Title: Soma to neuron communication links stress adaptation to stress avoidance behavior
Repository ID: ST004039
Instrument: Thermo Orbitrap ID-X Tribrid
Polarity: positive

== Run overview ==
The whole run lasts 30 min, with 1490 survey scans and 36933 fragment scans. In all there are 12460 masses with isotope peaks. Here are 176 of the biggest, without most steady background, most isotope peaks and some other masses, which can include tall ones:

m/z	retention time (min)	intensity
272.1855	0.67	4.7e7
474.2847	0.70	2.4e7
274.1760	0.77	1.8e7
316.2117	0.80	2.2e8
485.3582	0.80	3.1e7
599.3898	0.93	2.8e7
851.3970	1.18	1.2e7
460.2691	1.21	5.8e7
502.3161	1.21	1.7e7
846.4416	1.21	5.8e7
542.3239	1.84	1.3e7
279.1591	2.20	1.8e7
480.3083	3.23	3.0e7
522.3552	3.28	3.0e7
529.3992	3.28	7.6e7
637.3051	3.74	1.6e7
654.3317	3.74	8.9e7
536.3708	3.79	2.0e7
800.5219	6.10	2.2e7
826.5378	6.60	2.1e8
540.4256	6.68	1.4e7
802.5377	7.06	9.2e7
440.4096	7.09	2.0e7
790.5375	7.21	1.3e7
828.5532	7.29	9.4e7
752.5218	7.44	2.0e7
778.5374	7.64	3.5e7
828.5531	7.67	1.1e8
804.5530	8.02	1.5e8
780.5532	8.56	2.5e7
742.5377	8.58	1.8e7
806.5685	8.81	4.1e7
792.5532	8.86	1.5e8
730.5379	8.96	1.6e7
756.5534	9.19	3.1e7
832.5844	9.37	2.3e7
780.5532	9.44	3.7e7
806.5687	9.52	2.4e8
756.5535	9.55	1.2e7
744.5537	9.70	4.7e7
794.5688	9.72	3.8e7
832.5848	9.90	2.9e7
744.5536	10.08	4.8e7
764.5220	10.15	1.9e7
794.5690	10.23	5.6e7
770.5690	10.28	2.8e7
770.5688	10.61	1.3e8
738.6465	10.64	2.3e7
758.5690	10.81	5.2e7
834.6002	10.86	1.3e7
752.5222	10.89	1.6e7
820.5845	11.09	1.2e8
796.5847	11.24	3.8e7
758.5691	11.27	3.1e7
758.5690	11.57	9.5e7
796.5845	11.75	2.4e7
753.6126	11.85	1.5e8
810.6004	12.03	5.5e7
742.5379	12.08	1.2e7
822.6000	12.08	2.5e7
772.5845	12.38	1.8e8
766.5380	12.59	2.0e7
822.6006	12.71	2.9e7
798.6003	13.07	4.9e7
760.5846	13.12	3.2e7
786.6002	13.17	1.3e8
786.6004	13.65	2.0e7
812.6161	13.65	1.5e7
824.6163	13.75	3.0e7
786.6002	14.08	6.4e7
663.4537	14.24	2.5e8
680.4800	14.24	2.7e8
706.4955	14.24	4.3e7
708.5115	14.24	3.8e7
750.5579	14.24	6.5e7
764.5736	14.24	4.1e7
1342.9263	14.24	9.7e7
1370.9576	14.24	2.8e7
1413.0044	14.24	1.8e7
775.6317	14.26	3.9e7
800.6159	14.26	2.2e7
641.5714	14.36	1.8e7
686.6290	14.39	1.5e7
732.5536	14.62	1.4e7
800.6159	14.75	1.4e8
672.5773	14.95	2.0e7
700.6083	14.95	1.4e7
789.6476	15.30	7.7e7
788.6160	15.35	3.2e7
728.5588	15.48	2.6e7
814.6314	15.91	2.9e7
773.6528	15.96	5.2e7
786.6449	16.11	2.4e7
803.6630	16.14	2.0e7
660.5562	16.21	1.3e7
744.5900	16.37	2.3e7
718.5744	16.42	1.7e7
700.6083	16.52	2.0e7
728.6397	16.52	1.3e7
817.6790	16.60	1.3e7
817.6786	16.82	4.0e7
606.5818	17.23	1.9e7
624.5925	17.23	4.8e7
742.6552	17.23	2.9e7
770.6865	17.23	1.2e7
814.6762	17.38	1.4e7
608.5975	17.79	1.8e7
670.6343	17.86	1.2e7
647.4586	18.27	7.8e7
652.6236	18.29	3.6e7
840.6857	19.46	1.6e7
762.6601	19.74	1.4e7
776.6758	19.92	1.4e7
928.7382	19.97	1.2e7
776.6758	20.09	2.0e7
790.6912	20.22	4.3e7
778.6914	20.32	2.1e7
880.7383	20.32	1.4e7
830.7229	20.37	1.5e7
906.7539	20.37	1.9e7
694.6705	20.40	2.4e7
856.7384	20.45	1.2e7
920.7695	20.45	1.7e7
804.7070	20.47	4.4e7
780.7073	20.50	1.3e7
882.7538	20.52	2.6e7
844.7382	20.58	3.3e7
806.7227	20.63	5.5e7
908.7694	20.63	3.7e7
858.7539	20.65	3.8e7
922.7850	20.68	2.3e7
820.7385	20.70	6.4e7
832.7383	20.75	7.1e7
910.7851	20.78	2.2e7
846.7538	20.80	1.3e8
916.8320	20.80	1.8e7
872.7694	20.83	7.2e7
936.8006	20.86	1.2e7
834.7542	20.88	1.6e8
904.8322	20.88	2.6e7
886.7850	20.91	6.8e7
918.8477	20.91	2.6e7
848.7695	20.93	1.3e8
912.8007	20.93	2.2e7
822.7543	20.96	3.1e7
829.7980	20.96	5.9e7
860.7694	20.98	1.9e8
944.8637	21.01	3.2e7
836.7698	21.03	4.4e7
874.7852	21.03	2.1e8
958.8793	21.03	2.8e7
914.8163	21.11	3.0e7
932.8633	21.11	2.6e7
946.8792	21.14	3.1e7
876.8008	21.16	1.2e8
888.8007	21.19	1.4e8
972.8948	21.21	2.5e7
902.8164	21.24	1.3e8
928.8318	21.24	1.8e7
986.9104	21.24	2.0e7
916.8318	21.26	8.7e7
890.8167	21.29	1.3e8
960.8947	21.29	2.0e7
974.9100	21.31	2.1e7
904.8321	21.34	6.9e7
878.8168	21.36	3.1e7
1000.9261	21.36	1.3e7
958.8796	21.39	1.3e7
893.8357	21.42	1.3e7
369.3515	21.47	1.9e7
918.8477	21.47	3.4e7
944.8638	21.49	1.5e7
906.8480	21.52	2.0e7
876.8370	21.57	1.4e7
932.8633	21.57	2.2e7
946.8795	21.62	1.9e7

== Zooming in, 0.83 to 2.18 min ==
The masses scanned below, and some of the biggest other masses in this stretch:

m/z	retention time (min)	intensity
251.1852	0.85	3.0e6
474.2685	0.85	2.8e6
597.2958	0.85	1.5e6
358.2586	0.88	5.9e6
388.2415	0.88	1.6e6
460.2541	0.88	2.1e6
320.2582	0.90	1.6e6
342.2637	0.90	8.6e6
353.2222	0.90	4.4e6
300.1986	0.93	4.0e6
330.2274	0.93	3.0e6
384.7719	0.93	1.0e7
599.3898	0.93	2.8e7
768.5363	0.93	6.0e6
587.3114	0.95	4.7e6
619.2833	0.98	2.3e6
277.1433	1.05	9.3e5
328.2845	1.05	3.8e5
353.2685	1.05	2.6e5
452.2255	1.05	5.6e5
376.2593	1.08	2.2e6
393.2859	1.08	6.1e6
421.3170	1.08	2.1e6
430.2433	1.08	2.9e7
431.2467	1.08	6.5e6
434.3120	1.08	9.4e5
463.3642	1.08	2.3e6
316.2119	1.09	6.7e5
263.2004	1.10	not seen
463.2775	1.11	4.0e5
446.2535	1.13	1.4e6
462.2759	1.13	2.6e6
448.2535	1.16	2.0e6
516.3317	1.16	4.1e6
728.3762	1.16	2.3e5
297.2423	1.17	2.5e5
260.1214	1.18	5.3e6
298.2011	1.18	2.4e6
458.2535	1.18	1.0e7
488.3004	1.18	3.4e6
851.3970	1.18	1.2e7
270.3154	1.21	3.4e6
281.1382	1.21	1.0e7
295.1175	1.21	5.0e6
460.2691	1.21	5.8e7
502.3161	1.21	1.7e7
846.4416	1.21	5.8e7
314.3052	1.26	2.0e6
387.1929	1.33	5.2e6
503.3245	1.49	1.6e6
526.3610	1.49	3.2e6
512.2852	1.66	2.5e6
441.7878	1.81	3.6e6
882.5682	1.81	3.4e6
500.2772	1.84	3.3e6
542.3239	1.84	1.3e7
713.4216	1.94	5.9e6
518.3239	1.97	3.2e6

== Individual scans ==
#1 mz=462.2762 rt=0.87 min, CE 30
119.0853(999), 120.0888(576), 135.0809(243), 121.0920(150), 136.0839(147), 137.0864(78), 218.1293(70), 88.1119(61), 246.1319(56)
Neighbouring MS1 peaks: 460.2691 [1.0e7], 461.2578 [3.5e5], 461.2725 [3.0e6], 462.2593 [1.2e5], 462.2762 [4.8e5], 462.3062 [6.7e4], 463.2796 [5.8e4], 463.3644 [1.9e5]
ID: Small ions: 119.0853 C9H11+, 88.1119 C5H14N+.

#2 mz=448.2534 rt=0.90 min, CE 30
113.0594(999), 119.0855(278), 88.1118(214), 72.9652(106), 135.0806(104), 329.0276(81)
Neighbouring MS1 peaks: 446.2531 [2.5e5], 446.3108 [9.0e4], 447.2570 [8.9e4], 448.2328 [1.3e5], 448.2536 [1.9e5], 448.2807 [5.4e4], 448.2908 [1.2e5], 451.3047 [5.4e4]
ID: Ion formula probably C21H38NO9+. Another ion of the same compound would help confirm this. The spectrum may be mixed.
Peaks:
- 88.1118 = C5H14N+
- 113.0594 = C6H9O2+
- 119.0855 = C9H11+
- 135.0806 = C9H11O+

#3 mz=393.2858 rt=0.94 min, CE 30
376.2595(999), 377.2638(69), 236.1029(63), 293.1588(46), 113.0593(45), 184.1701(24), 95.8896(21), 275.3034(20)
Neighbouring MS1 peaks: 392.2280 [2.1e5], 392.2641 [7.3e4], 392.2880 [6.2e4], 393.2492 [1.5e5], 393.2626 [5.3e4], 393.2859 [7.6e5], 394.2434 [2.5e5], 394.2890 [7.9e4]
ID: Ion formula probably C21H37N4O3+.
Peaks:
- 113.0593 = C6H9O2+
- 236.1029 = C11H14N3O3+
- 376.2595 = C21H34N3O3+

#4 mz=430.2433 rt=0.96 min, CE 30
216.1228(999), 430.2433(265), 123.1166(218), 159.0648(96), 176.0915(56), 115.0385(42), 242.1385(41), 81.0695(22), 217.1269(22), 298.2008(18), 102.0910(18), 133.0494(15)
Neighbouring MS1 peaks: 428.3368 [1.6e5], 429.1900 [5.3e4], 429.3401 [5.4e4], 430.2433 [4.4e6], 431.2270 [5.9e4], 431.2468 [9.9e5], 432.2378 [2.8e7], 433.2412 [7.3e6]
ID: Composition C21H36NO8+; not identified further.
Peaks:
- 115.0385 = C5H7O3+
- 123.1166 = C9H15+
- 159.0648 = C7H11O4+
- 176.0915 = C7H14NO4+
- 216.1228 = C10H18NO4+
- 242.1385 = C12H20NO4+
- 430.2433 = C21H36NO8+ precursor

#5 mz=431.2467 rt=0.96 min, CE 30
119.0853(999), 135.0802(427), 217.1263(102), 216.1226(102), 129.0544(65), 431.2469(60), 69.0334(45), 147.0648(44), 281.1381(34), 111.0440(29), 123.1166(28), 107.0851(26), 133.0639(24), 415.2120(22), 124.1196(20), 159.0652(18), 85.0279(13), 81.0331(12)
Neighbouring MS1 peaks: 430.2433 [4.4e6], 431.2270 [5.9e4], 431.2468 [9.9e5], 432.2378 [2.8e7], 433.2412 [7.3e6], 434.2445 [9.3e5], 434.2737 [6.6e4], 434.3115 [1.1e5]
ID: Likely COC(=O)CCC(=O)OCCN1C(C)(C)CC(OC(=O)CCC(=O)OC)CC1(C)C (C21H35NO8, [M+H]+). What was isolated is the M+1 isotope of that ion.

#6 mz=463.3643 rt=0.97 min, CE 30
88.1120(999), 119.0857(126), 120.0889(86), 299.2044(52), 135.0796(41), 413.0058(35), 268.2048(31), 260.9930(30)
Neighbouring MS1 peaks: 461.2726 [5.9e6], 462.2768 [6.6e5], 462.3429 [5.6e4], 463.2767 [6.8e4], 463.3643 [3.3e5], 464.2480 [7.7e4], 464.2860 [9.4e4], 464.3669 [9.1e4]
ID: Formula candidates: C26H47N4O3+ 0.68. The first would be C26H46N4O3 as [M+H]+. If C26H47N4O3+: fragments: 135.0796 C9H11O+, 119.0857 C9H11+, 88.1120 C5H14N+.

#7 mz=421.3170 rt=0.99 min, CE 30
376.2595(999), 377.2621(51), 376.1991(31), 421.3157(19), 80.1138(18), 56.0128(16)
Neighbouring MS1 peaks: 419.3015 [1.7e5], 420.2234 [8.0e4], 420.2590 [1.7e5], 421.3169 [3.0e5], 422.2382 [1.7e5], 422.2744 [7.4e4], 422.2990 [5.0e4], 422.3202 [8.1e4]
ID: Ion formula probably C23H41N4O3+.
Peaks:
- 376.2595 = C21H34N3O3+
- 421.3157 = C23H41N4O3+ precursor

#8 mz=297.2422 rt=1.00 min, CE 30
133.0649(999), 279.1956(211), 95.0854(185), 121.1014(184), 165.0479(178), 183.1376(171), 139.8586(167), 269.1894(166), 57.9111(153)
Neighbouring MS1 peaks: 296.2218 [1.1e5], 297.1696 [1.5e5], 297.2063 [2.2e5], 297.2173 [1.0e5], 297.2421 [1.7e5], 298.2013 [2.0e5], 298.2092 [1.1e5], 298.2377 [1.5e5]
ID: Ion formula probably C18H33O3+. The spectrum may be mixed.
Peaks:
- 95.0854 = C7H11+
- 121.1014 = C9H13+
- 133.0649 = C9H9O+
- 183.1376 = C11H19O2+

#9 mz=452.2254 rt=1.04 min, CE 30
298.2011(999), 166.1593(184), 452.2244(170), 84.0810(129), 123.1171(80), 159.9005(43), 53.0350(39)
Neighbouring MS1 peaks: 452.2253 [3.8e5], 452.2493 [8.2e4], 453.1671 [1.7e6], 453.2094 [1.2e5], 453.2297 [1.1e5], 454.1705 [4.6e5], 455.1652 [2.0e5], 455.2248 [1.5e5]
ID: [M+Na]+ of C21H35NO8; best candidate, uncertain: COC(=O)CCC(=O)OCCN1C(C)(C)CC(OC(=O)CCC(=O)OC)CC1(C)C.
Peaks:
- 84.0810 = C5H10N+
- 123.1171 = C9H15+
- 166.1593 = C11H20N+
- 298.2011 = C16H28NO4+
- 452.2244 = C21H35NNaO8+ precursor
Chance of each structure for C21H35NO8 [M+Na]+:
- COC(=O)CCC(=O)OCCN1C(C)(C)CC(OC(=O)CCC(=O)OC)CC1(C)C: 0.51
- other: 0.49

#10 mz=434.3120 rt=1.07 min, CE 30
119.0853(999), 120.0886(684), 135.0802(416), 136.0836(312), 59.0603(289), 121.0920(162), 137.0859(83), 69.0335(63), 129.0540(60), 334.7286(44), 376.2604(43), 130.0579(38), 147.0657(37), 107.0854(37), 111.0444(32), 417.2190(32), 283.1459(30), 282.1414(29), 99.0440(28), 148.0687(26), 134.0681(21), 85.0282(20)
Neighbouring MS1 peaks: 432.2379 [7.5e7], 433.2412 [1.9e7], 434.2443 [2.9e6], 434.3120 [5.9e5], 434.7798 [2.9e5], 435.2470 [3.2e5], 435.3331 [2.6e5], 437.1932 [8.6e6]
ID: Ion formula probably C23H40N5O3+. Another ion of the same compound would help confirm this. The spectrum may be mixed.
Peaks:
- 59.0603 = C2H7N2+
- 69.0335 = C4H5O+
- 119.0853 = C9H11+
- 129.0540 = C6H9O3+
- 135.0802 = C9H11O+

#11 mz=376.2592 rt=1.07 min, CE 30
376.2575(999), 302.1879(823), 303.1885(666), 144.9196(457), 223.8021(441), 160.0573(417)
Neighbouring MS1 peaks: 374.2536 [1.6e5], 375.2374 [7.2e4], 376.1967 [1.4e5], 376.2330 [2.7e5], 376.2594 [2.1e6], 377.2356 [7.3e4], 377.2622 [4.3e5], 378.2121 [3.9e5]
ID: Elutes with scan 3, which has this ion among its fragments, so it may be a piece formed before the scan. From this scan alone: Composition C21H34N3O3+; not identified further. Another ion of the same compound would help confirm this. Some main peaks are unassigned, so the spectrum may be mixed.

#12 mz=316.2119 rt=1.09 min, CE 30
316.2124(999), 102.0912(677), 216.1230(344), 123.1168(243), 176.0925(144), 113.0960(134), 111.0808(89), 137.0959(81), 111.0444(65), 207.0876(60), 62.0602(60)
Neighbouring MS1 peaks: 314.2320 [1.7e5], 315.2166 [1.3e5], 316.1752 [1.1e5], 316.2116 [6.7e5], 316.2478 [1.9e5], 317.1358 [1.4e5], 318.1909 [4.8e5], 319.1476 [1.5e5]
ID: Tentatively COC(=O)CCC(=O)OCCN1C(C)(C)CC(O)CC1(C)C or a related isomer (C16H29NO5, [M+H]+).
Peaks:
- 62.0602 = C2H8NO+
- 102.0912 = C5H12NO+
- 111.0444 = C6H7O2+
- 111.0808 = C7H11O+
- 113.0960 = C7H13O+
- 123.1168 = C9H15+
- 137.0959 = C9H13O+
- 216.1230 = C10H18NO4+
- 316.2124 = C16H30NO5+ precursor
Chance of each structure for C16H29NO5 [M+H]+:
- COC(=O)CCC(=O)OCCN1C(C)(C)CC(O)CC1(C)C: 0.33
- C=C(CC(=O)OC)OOCCN1C(C)(C)CC(O)CC1(C)C: 0.13
- CC1(C)CC(O)CC(C)(C)N1CCOC(=O)CCCC(=O)O (in silico): 0.04
- other: 0.50

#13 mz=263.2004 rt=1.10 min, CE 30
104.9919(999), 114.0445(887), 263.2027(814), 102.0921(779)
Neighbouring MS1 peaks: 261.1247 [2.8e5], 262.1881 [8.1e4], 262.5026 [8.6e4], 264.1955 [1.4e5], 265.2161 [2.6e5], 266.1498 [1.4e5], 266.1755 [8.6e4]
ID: Ion formula probably C17H27O2+. Another ion of the same compound would help confirm this.

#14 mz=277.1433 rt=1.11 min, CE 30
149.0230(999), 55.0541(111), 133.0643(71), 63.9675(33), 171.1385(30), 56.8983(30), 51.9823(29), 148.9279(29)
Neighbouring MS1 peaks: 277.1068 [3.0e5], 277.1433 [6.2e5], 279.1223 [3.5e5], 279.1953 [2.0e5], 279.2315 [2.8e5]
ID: Composition C16H21O4+; not identified further.
Peaks:
- 55.0541 = C4H7+
- 133.0643 = C9H9O+
- 149.0230 = C8H5O3+

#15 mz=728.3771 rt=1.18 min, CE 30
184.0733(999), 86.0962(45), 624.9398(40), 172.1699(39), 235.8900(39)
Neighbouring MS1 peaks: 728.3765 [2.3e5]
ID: Formula candidates: C36H59NO12P+ 0.40.

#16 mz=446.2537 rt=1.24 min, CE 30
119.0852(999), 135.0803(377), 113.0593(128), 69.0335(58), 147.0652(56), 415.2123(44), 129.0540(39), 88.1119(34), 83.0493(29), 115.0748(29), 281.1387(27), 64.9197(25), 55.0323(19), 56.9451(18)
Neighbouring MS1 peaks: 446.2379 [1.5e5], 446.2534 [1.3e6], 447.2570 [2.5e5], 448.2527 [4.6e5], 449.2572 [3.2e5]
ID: C25H36NO6+; most likely C25H32O6 as [M+NH4]+. No structure assigned.
Peaks:
- 69.0335 = C4H5O+
- 113.0593 = C6H9O2+
- 119.0852 = C9H11+
- 135.0803 = C9H11O+
- 147.0652 = C6H11O4+
Chance of each structure for C25H32O6 [M+NH4]+:
- Cc1ccc(C2OC(C(O)CO)C3OC(c4ccc(C)c(C)c4)OC(C)C3O2)cc1C: 0.13
- Cc1ccc(C2OC3COC(c4ccc(C(C)C)cc4)OC3C(C(O)CO)O2)cc1C: 0.09
- Cc1ccc(C2OCC3OC(c4ccc(C(C)C)cc4)OC(C(O)CO)C3O2)cc1C: 0.05
- other: 0.73

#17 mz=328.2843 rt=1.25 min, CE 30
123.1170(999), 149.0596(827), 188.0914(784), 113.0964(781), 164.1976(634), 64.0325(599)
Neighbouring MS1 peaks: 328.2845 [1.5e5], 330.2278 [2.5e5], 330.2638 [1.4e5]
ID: Ion formula probably C19H38NO3+.

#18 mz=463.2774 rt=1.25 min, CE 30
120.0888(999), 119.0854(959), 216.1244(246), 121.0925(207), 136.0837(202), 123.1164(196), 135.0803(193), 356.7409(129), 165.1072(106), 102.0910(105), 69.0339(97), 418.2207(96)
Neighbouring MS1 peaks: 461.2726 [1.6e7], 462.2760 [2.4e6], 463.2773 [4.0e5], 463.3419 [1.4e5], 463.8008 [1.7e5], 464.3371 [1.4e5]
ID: Small ions: 135.0803 C9H11O+, 123.1164 C9H15+, 119.0854 C9H11+, 102.0910 C5H12NO+.

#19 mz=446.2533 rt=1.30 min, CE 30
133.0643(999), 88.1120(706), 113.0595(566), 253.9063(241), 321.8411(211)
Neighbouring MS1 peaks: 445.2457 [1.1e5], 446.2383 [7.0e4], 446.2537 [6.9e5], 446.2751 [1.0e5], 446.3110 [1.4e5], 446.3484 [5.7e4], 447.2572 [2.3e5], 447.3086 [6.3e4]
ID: Composition C25H36NO6+; not identified further. This scan alone may not settle the call.
Peaks:
- 113.0595 = C6H9O2+
- 133.0643 = C9H9O+

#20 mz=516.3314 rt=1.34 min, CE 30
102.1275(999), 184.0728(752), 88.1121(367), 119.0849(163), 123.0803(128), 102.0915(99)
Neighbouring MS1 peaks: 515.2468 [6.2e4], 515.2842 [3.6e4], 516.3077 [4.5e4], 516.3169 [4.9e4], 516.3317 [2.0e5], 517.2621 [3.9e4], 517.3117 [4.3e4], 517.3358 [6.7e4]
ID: Formula candidates: C30H46NO6+ 0.77. If C30H46NO6+: assigned product ions: 123.0803 C8H11O+, 119.0849 C9H11+. The spectrum may be mixed.

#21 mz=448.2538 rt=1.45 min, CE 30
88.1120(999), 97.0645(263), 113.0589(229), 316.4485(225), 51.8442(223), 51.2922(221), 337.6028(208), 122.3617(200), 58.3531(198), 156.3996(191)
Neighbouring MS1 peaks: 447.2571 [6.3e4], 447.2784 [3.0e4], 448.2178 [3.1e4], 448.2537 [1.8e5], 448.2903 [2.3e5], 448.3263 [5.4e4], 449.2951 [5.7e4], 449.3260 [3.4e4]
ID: Ion formula probably C21H38NO9+. Another ion of the same compound would help confirm this. The spectrum may be mixed.
Peaks:
- 88.1120 = C5H14N+
- 97.0645 = C6H9O+
- 113.0589 = C6H9O2+

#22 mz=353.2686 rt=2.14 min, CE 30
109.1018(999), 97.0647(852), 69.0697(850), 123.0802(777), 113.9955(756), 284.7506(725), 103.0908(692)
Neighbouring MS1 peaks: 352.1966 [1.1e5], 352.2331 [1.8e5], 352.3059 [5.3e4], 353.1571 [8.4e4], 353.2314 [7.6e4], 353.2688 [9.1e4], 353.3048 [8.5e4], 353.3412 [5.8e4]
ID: Ion formula probably C21H37O4+. This scan alone may not settle the call. The spectrum may be mixed.
Peaks:
- 69.0697 = C5H9+
- 97.0647 = C6H9O+
- 109.1018 = C8H13+
- 113.9955 = C4H2O4+•
- 123.0802 = C8H11O+
Chance of each structure for C21H36O4 [M+H]+:
- CCC=CC(CC)CC(C)=CC1(CC)CC(CC)C(CC(=O)O)OO1: 0.11
- other: 0.89

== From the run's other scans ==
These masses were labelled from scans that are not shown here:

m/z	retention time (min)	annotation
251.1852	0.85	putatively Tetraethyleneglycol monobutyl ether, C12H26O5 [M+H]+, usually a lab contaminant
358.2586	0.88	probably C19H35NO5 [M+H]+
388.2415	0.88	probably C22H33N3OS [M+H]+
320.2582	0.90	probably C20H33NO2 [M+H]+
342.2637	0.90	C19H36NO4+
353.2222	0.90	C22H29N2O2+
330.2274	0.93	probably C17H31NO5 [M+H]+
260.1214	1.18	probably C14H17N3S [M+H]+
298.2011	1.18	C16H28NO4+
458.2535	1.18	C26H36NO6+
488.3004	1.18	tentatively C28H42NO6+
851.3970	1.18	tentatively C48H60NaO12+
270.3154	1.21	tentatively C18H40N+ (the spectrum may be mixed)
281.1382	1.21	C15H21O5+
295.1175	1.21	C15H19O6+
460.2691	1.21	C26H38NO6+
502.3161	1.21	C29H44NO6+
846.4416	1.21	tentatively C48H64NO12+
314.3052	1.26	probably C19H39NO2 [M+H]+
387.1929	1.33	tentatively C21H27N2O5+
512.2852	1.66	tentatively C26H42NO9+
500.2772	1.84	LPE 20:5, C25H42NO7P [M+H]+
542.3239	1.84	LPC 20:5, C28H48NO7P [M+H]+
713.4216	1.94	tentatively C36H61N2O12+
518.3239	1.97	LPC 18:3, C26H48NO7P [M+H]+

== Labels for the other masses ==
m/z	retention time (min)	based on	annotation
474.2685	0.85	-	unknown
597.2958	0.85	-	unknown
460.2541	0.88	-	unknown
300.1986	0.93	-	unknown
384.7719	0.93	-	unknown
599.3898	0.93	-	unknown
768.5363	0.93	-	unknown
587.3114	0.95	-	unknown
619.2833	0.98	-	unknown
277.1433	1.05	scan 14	C16H21O4+
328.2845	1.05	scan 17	tentatively C19H38NO3+
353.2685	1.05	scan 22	tentatively C21H37O4+ (the spectrum may be mixed)
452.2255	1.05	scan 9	tentatively COC(=O)CCC(=O)OCCN1C(C)(C)CC(OC(=O)CCC(=O)OC)CC1(C)C, C21H35NO8 [M+Na]+, usually a lab contaminant
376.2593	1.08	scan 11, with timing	C21H34N3O3+, probably an in-source fragment of the molecule that gives 393.2859 (tentatively C21H37N4O3+)
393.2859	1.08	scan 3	tentatively C21H37N4O3+
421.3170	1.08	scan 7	tentatively C23H41N4O3+
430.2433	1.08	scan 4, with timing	probably [M+H]+ of the molecule that gives 452.2255 (C21H35NO8), usually a lab contaminant
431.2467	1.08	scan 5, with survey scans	probably an isotope peak of 430.2433
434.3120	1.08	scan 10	tentatively C23H40N5O3+ (the spectrum may be mixed)
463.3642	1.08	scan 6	unknown
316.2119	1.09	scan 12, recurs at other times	tentatively COC(=O)CCC(=O)OCCN1C(C)(C)CC(O)CC1(C)C or an isomer, C16H29NO5 [M+H]+, usually a lab contaminant (perhaps background, or a peak's tail)
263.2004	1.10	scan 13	tentatively C17H27O2+ (not in the survey scan, so doubtful)
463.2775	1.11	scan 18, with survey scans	probably an isotope peak of 460.2691
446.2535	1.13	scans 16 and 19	probably C25H32O6 [M+NH4]+
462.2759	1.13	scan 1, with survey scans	probably an isotope peak of 460.2691
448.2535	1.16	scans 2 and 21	tentatively C21H38NO9+ (the spectrum may be mixed)
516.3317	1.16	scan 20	unknown
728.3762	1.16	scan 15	unknown
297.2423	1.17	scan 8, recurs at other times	tentatively C18H33O3+ (the spectrum may be mixed) (perhaps background, or a peak's tail)
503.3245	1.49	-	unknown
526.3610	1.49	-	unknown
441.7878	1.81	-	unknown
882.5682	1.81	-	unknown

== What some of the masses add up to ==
- At 1.05 min, 2 masses probably come from one molecule, tentatively COC(=O)CCC(=O)OCCN1C(C)(C)CC(OC(=O)CCC(=O)OC)CC1(C)C (C21H35NO8), usually a lab contaminant: 452.2255 [M+Na]+ and 430.2433 [M+H]+.